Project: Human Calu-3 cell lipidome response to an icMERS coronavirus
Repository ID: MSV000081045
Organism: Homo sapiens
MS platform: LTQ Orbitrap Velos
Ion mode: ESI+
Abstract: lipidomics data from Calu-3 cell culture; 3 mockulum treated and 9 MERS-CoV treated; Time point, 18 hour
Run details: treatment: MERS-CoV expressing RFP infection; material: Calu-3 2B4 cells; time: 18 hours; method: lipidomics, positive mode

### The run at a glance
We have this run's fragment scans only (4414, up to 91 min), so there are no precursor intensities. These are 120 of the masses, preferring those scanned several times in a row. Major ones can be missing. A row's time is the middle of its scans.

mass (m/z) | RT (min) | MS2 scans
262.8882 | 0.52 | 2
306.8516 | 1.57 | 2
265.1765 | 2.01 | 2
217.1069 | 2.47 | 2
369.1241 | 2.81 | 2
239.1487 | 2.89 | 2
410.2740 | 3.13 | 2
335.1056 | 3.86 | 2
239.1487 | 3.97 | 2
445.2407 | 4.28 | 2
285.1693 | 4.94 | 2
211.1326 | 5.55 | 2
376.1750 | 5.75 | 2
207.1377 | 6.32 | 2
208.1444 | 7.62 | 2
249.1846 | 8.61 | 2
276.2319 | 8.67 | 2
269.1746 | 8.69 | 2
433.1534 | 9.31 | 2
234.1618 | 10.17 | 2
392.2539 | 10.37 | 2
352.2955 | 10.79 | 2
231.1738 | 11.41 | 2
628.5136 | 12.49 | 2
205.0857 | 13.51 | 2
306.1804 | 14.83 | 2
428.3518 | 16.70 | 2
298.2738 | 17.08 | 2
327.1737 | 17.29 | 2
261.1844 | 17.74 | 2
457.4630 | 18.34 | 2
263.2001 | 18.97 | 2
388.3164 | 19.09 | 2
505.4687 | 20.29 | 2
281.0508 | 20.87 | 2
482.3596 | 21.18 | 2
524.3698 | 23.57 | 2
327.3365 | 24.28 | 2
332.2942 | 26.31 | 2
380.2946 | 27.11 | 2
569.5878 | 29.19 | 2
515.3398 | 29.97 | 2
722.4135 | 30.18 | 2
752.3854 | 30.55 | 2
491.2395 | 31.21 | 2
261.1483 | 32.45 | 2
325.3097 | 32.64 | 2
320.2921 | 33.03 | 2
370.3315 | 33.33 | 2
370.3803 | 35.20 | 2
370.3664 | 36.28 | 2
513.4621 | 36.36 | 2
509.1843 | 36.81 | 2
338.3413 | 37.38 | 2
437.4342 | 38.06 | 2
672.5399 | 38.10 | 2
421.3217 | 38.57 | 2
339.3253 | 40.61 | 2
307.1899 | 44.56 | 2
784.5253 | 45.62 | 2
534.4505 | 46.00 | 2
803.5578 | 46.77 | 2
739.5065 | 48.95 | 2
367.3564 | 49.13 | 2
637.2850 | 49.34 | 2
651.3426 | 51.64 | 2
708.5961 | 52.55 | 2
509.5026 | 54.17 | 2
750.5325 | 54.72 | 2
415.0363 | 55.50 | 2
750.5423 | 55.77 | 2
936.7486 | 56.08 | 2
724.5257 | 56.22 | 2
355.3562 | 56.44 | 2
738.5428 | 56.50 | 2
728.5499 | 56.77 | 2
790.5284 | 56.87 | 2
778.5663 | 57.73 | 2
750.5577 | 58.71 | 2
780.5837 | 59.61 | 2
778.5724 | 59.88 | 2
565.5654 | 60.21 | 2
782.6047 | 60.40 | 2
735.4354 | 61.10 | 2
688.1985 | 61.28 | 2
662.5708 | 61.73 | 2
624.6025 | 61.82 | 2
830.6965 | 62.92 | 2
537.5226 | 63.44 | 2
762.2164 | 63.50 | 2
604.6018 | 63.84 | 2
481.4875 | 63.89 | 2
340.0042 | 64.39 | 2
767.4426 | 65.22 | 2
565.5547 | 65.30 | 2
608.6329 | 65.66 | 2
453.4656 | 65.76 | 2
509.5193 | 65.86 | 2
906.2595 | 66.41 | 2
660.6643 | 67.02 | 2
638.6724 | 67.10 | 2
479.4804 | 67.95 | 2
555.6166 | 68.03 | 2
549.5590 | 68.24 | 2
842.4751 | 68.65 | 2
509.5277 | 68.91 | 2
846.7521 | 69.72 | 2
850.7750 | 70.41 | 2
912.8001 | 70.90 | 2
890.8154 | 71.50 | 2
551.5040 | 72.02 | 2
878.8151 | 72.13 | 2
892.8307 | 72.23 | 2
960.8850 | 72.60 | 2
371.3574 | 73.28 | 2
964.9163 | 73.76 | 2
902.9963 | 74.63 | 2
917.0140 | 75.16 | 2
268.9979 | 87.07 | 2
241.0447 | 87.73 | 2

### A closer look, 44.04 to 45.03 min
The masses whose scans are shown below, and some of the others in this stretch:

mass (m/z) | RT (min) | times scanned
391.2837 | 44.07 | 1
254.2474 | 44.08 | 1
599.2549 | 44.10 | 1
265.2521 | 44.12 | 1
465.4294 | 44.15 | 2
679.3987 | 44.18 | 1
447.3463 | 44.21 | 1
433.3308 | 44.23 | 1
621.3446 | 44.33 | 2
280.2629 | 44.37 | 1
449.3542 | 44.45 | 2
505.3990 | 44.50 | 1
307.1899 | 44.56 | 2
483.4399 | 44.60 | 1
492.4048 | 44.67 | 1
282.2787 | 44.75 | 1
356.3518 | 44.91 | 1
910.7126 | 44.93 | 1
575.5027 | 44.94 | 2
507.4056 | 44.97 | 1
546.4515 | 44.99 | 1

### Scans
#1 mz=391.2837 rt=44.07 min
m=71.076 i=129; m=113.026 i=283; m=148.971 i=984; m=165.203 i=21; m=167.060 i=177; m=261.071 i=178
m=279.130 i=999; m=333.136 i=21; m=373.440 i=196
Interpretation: Ion formula probably C24H39O4+. This scan alone may not settle the call. Some main peaks are unassigned, so the spectrum may be mixed.

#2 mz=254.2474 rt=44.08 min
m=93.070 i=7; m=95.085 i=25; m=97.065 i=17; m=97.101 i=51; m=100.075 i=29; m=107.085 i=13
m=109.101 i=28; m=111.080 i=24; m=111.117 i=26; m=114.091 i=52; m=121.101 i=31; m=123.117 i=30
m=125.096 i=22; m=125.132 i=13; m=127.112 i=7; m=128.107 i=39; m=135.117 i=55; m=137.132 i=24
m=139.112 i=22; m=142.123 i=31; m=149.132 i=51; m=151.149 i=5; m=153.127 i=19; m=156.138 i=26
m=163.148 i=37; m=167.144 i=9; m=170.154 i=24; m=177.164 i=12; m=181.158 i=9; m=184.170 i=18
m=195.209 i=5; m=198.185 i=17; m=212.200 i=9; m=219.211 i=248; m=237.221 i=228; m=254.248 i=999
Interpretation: Likely formula C16H31NO ([M+H]+, ion C16H32NO+). Estimated probability 0.91. Class: Fatty Acyls.
Assigned peaks: 95.085: C7H11+; 97.065: C6H9O+; 97.101: C7H13+; 100.075: C5H10NO+; 107.085: C8H11+; 109.101: C8H13+; 111.080: C7H11O+; 111.117: C8H15+; 114.091: C6H12NO+; 121.101: C9H13+; 123.117: C9H15+; 125.096: C8H13O+; 125.132: C9H17+; 128.107: C7H14NO+; 135.117: C10H15+; 137.132: C10H17+; 139.112: C9H15O+; 142.123: C8H16NO+; 153.127: C10H17O+; 156.138: C9H18NO+ (C7H14 lost); 170.154: C10H20NO+ (C6H12 lost); 177.164: C13H21+; 184.170: C11H22NO+ (C5H10 lost); 198.185: C12H24NO+ (C4H8 lost); 219.211: C16H27+ (H2O + NH3 lost); 237.221: C16H29O+ (NH3 lost); 254.248: C16H32NO+ precursor

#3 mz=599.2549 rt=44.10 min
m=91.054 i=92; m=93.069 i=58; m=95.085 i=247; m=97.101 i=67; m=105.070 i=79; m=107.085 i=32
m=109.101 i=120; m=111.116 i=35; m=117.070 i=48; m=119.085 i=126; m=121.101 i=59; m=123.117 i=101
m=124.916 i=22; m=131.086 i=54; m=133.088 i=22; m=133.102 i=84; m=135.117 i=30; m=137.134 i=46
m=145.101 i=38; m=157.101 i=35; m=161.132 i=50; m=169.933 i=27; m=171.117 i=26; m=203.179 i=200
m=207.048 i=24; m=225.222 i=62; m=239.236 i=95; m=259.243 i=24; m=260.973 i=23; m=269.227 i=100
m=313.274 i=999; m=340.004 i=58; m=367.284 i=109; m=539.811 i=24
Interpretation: Candidate ion formulas, none certain: C25H43O16+ 0.79. Top candidate: [M+H]+ of C25H42O16. Assuming C25H43O16+: peaks explained: 313.274 C19H37O3+, 269.227 C20H29+, 239.236 C16H31O+, 225.222 C15H29O+, 203.179 C15H23+, 161.132 C12H17+, 133.102 C10H13+, 131.086 C10H11+, 123.117 C9H15+, 121.101 C9H13+, 119.085 C9H11+, 117.070 C9H9+, 109.101 C8H13+, 105.070 C8H9+, 97.101 C7H13+, 95.085 C7H11+, 93.069 C7H9+, 91.054 C7H7+. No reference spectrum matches.

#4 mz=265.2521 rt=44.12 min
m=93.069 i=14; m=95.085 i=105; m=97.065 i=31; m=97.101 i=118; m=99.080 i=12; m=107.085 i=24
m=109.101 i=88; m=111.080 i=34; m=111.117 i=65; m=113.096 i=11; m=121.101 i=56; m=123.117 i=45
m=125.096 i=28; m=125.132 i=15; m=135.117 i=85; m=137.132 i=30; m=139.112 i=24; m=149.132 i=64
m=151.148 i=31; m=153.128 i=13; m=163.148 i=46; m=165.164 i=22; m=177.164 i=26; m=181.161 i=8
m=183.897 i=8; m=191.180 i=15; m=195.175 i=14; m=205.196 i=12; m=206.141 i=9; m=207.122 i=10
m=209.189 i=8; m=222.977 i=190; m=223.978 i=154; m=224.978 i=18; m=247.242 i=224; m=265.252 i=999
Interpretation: The ion is C18H33O+. Estimated probability 1.00. Class: Fatty Acyls.
Assigned peaks: 93.069: C7H9+; 95.085: C7H11+; 97.065: C6H9O+; 97.101: C7H13+; 99.080: C6H11O+; 107.085: C8H11+; 109.101: C8H13+; 111.080: C7H11O+; 111.117: C8H15+; 113.096: C7H13O+; 121.101: C9H13+; 123.117: C9H15+; 125.096: C8H13O+; 125.132: C9H17+; 135.117: C10H15+; 137.132: C10H17+; 139.112: C9H15O+; 149.132: C11H17+; 151.148: C11H19+; 153.128: C10H17O+; 163.148: C12H19+; 165.164: C12H21+; 177.164: C13H21+ (C5H12O lost); 191.180: C14H23+ (C4H10O lost); 195.175: C13H23O+ (C5H10 lost); 205.196: C15H25+ (C3H8O lost); 247.242: C18H31+ (H2O lost); 265.252: C18H33O+ precursor

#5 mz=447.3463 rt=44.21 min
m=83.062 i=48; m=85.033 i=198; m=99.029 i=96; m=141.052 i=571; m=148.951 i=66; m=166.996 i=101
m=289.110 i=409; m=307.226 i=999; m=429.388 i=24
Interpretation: Likely formula C28H46O4 ([M+H]+, ion C28H47O4+). Some main peaks are unassigned, so the spectrum may be mixed.

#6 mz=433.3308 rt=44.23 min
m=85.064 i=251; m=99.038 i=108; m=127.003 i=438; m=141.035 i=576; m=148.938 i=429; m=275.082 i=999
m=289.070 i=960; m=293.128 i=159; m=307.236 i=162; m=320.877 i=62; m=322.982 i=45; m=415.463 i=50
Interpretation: Ion formula probably C27H45O4+. This scan alone may not settle the call. Some main peaks are unassigned, so the spectrum may be mixed.

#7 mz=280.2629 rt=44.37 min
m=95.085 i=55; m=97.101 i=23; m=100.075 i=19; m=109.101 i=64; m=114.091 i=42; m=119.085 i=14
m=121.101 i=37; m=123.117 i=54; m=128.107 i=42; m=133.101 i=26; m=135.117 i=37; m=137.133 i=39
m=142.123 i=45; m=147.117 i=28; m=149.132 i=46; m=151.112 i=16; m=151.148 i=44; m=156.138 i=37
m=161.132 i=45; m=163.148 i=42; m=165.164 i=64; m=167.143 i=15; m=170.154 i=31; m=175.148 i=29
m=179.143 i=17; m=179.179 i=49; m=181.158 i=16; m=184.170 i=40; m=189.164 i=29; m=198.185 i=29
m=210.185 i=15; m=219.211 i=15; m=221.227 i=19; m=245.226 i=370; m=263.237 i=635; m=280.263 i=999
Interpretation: The ion is C18H34NO+. Estimated probability 1.00.
Assigned peaks: 95.085: C7H11+; 109.101: C8H13+; 114.091: C6H12NO+; 121.101: C9H13+; 123.117: C9H15+; 128.107: C7H14NO+; 133.101: C10H13+; 135.117: C10H15+; 137.133: C10H17+; 142.123: C8H16NO+; 147.117: C11H15+; 149.132: C11H17+; 151.148: C11H19+; 156.138: C9H18NO+; 163.148: C12H19+; 165.164: C12H21+; 170.154: C10H20NO+; 179.179: C13H23+; 184.170: C11H22NO+ (C7H12 lost); 198.185: C12H24NO+ (C6H10 lost); 245.226: C18H29+ (H2O + NH3 lost); 263.237: C18H31O+ (NH3 lost); 280.263: C18H34NO+ precursor

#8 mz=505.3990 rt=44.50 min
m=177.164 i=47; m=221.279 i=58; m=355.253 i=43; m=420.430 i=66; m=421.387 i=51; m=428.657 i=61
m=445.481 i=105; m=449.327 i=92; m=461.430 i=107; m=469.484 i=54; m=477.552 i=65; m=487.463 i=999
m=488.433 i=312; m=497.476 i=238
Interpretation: Ion formula probably C30H53N2O4+. This scan alone may not settle the call.

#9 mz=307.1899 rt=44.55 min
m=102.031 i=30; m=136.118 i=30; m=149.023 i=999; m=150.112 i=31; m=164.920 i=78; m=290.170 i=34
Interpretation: Likely formula C18H26O4 ([M+H]+, ion C18H27O4+). Estimated probability 0.95. Class: Benzene and substituted derivatives.
Assigned peaks: 149.023: C8H5O3+

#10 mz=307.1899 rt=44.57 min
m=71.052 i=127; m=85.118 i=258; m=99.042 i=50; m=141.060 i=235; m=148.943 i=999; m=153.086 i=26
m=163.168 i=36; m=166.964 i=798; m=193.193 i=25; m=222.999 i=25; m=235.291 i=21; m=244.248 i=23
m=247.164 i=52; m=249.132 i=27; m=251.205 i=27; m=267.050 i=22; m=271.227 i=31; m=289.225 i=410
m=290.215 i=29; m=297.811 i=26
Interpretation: The ion is C18H27O4+. This scan alone may not settle the call. Some main peaks are unassigned, so the spectrum may be mixed.

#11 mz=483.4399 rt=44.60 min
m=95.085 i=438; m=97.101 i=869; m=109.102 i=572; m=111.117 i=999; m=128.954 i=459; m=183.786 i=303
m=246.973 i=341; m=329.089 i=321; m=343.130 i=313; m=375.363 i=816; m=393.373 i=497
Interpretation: Ion formula probably C30H59O4+.
Assigned peaks: 95.085: C7H11+; 97.101: C7H13+; 109.102: C8H13+; 111.117: C8H15+; 393.373: C26H49O2+ (C4H10O2 lost)

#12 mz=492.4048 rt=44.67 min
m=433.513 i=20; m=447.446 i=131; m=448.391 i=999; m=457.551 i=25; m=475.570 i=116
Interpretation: Candidate ion formulas, none certain: C30H54NO4+ 0.22. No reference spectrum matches.

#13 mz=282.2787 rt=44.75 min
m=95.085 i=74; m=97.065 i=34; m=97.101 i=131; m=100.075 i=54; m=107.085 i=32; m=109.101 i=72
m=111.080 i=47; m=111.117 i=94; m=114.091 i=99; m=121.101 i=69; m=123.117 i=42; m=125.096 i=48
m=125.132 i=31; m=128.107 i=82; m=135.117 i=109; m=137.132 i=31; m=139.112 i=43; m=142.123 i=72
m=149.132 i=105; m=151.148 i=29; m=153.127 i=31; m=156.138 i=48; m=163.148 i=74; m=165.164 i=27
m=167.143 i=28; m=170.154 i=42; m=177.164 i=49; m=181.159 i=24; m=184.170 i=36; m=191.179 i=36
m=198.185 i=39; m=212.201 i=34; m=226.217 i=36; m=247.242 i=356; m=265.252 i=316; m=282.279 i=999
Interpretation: C18H35NO, seen as [M+H]+: FA 18:1 amide.
Assigned peaks: 95.085: C7H11+; 97.065: C6H9O+; 97.101: C7H13+; 100.075: C5H10NO+; 107.085: C8H11+; 109.101: C8H13+; 111.080: C7H11O+; 111.117: C8H15+; 114.091: C6H12NO+; 121.101: C9H13+; 123.117: C9H15+; 125.096: C8H13O+; 125.132: C9H17+; 128.107: C7H14NO+; 135.117: C10H15+; 137.132: C10H17+; 139.112: C9H15O+; 142.123: C8H16NO+; 149.132: C11H17+; 151.148: C11H19+; 153.127: C10H17O+; 156.138: C9H18NO+; 165.164: C12H21+; 167.143: C11H19O+; 170.154: C10H20NO+; 181.159: C12H21O+; 184.170: C11H22NO+ (C7H14 lost); 198.185: C12H24NO+ (C6H12 lost); 212.201: C13H26NO+ (C5H10 lost); 226.217: C14H28NO+ (C4H8 lost); 247.242: C18H31+ (H2O + NH3 lost); 265.252: C18H33O+ (NH3 lost); 282.279: C18H36NO+ precursor

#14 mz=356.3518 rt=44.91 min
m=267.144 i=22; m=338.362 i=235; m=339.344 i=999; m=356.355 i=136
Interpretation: Ion formula probably C22H46NO2+. Some main peaks are unassigned, so the spectrum may be mixed.

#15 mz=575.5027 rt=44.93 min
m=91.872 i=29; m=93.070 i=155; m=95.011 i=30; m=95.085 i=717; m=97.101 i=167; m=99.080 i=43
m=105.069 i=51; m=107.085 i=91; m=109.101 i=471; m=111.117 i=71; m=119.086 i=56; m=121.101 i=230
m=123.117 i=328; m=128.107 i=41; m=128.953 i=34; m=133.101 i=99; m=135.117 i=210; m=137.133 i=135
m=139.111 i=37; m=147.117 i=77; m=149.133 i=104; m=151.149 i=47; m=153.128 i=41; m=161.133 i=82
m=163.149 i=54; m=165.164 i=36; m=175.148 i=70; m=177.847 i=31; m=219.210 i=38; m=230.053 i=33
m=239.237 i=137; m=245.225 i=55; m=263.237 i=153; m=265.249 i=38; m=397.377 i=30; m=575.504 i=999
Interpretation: The ion is C37H67O4+. Estimated probability 0.99. Class: Glycerolipids.
Assigned peaks: 93.070: C7H9+; 95.085: C7H11+; 97.101: C7H13+; 99.080: C6H11O+; 105.069: C8H9+; 107.085: C8H11+; 109.101: C8H13+; 111.117: C8H15+; 119.086: C9H11+; 121.101: C9H13+; 123.117: C9H15+; 133.101: C10H13+; 135.117: C10H15+; 137.133: C10H17+; 139.111: C9H15O+; 147.117: C11H15+; 149.133: C11H17+; 151.149: C11H19+; 153.128: C10H17O+; 161.133: C12H17+; 163.149: C12H19+; 165.164: C12H21+; 175.148: C13H19+; 219.210: C16H27+; 239.237: C16H31O+; 245.225: C18H29+; 263.237: C18H31O+; 575.504: C37H67O4+ precursor

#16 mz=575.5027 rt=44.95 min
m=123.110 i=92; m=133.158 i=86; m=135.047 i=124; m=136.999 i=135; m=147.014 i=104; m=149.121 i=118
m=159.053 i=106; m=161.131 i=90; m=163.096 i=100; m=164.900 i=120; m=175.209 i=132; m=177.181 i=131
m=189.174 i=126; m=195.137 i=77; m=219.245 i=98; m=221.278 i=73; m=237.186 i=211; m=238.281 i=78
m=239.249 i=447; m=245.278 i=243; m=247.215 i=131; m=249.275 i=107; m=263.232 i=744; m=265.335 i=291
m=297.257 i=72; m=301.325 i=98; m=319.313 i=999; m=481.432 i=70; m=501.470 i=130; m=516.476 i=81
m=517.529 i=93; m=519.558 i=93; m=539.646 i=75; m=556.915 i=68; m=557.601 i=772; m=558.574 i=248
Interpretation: Ion formula probably C37H67O4+.

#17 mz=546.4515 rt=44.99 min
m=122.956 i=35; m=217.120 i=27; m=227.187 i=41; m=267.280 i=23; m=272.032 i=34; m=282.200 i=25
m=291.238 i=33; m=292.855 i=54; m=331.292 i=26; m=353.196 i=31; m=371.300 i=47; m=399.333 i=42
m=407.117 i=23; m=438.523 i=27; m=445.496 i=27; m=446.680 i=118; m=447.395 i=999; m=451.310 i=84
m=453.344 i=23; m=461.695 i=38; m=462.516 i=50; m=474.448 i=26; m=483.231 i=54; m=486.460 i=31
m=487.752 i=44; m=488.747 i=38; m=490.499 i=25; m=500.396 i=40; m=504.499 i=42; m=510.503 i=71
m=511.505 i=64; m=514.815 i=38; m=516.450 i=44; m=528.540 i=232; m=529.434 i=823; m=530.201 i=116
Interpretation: Ion formula probably C34H60NO4+.

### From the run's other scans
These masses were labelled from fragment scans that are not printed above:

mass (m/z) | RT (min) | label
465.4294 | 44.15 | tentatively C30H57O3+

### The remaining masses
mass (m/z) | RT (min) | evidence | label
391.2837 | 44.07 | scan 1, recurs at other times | tentatively C24H39O4+ (the spectrum may be mixed) (perhaps background, or a peak's tail)
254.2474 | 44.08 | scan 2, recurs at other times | probably C16H31NO [M+H]+ (perhaps background, or a peak's tail)
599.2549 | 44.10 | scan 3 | unassigned
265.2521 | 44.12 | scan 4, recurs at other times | C18H33O+ (perhaps background, or a peak's tail)
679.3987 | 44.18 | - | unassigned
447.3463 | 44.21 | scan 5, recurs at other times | probably C28H46O4 [M+H]+ (the spectrum may be mixed) (perhaps background, or a peak's tail)
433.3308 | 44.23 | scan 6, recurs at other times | tentatively C27H45O4+ (the spectrum may be mixed) (perhaps background, or a peak's tail)
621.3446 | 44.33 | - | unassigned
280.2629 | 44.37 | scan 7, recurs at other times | C18H34NO+ (perhaps background, or a peak's tail)
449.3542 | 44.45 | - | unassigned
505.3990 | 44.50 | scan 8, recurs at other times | tentatively C30H53N2O4+ (perhaps background, or a peak's tail)
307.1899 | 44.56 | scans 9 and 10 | probably C18H26O4 [M+H]+
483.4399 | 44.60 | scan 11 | tentatively C30H59O4+
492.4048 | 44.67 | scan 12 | unassigned
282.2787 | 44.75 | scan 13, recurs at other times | putatively FA 18:1 amide, C18H35NO [M+H]+, usually a lab contaminant (perhaps background, or a peak's tail)
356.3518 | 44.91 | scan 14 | tentatively C22H46NO2+ (the spectrum may be mixed)
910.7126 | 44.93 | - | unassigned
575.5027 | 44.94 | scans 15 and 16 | C37H67O4+
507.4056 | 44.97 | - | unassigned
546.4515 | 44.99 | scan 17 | tentatively C34H60NO4+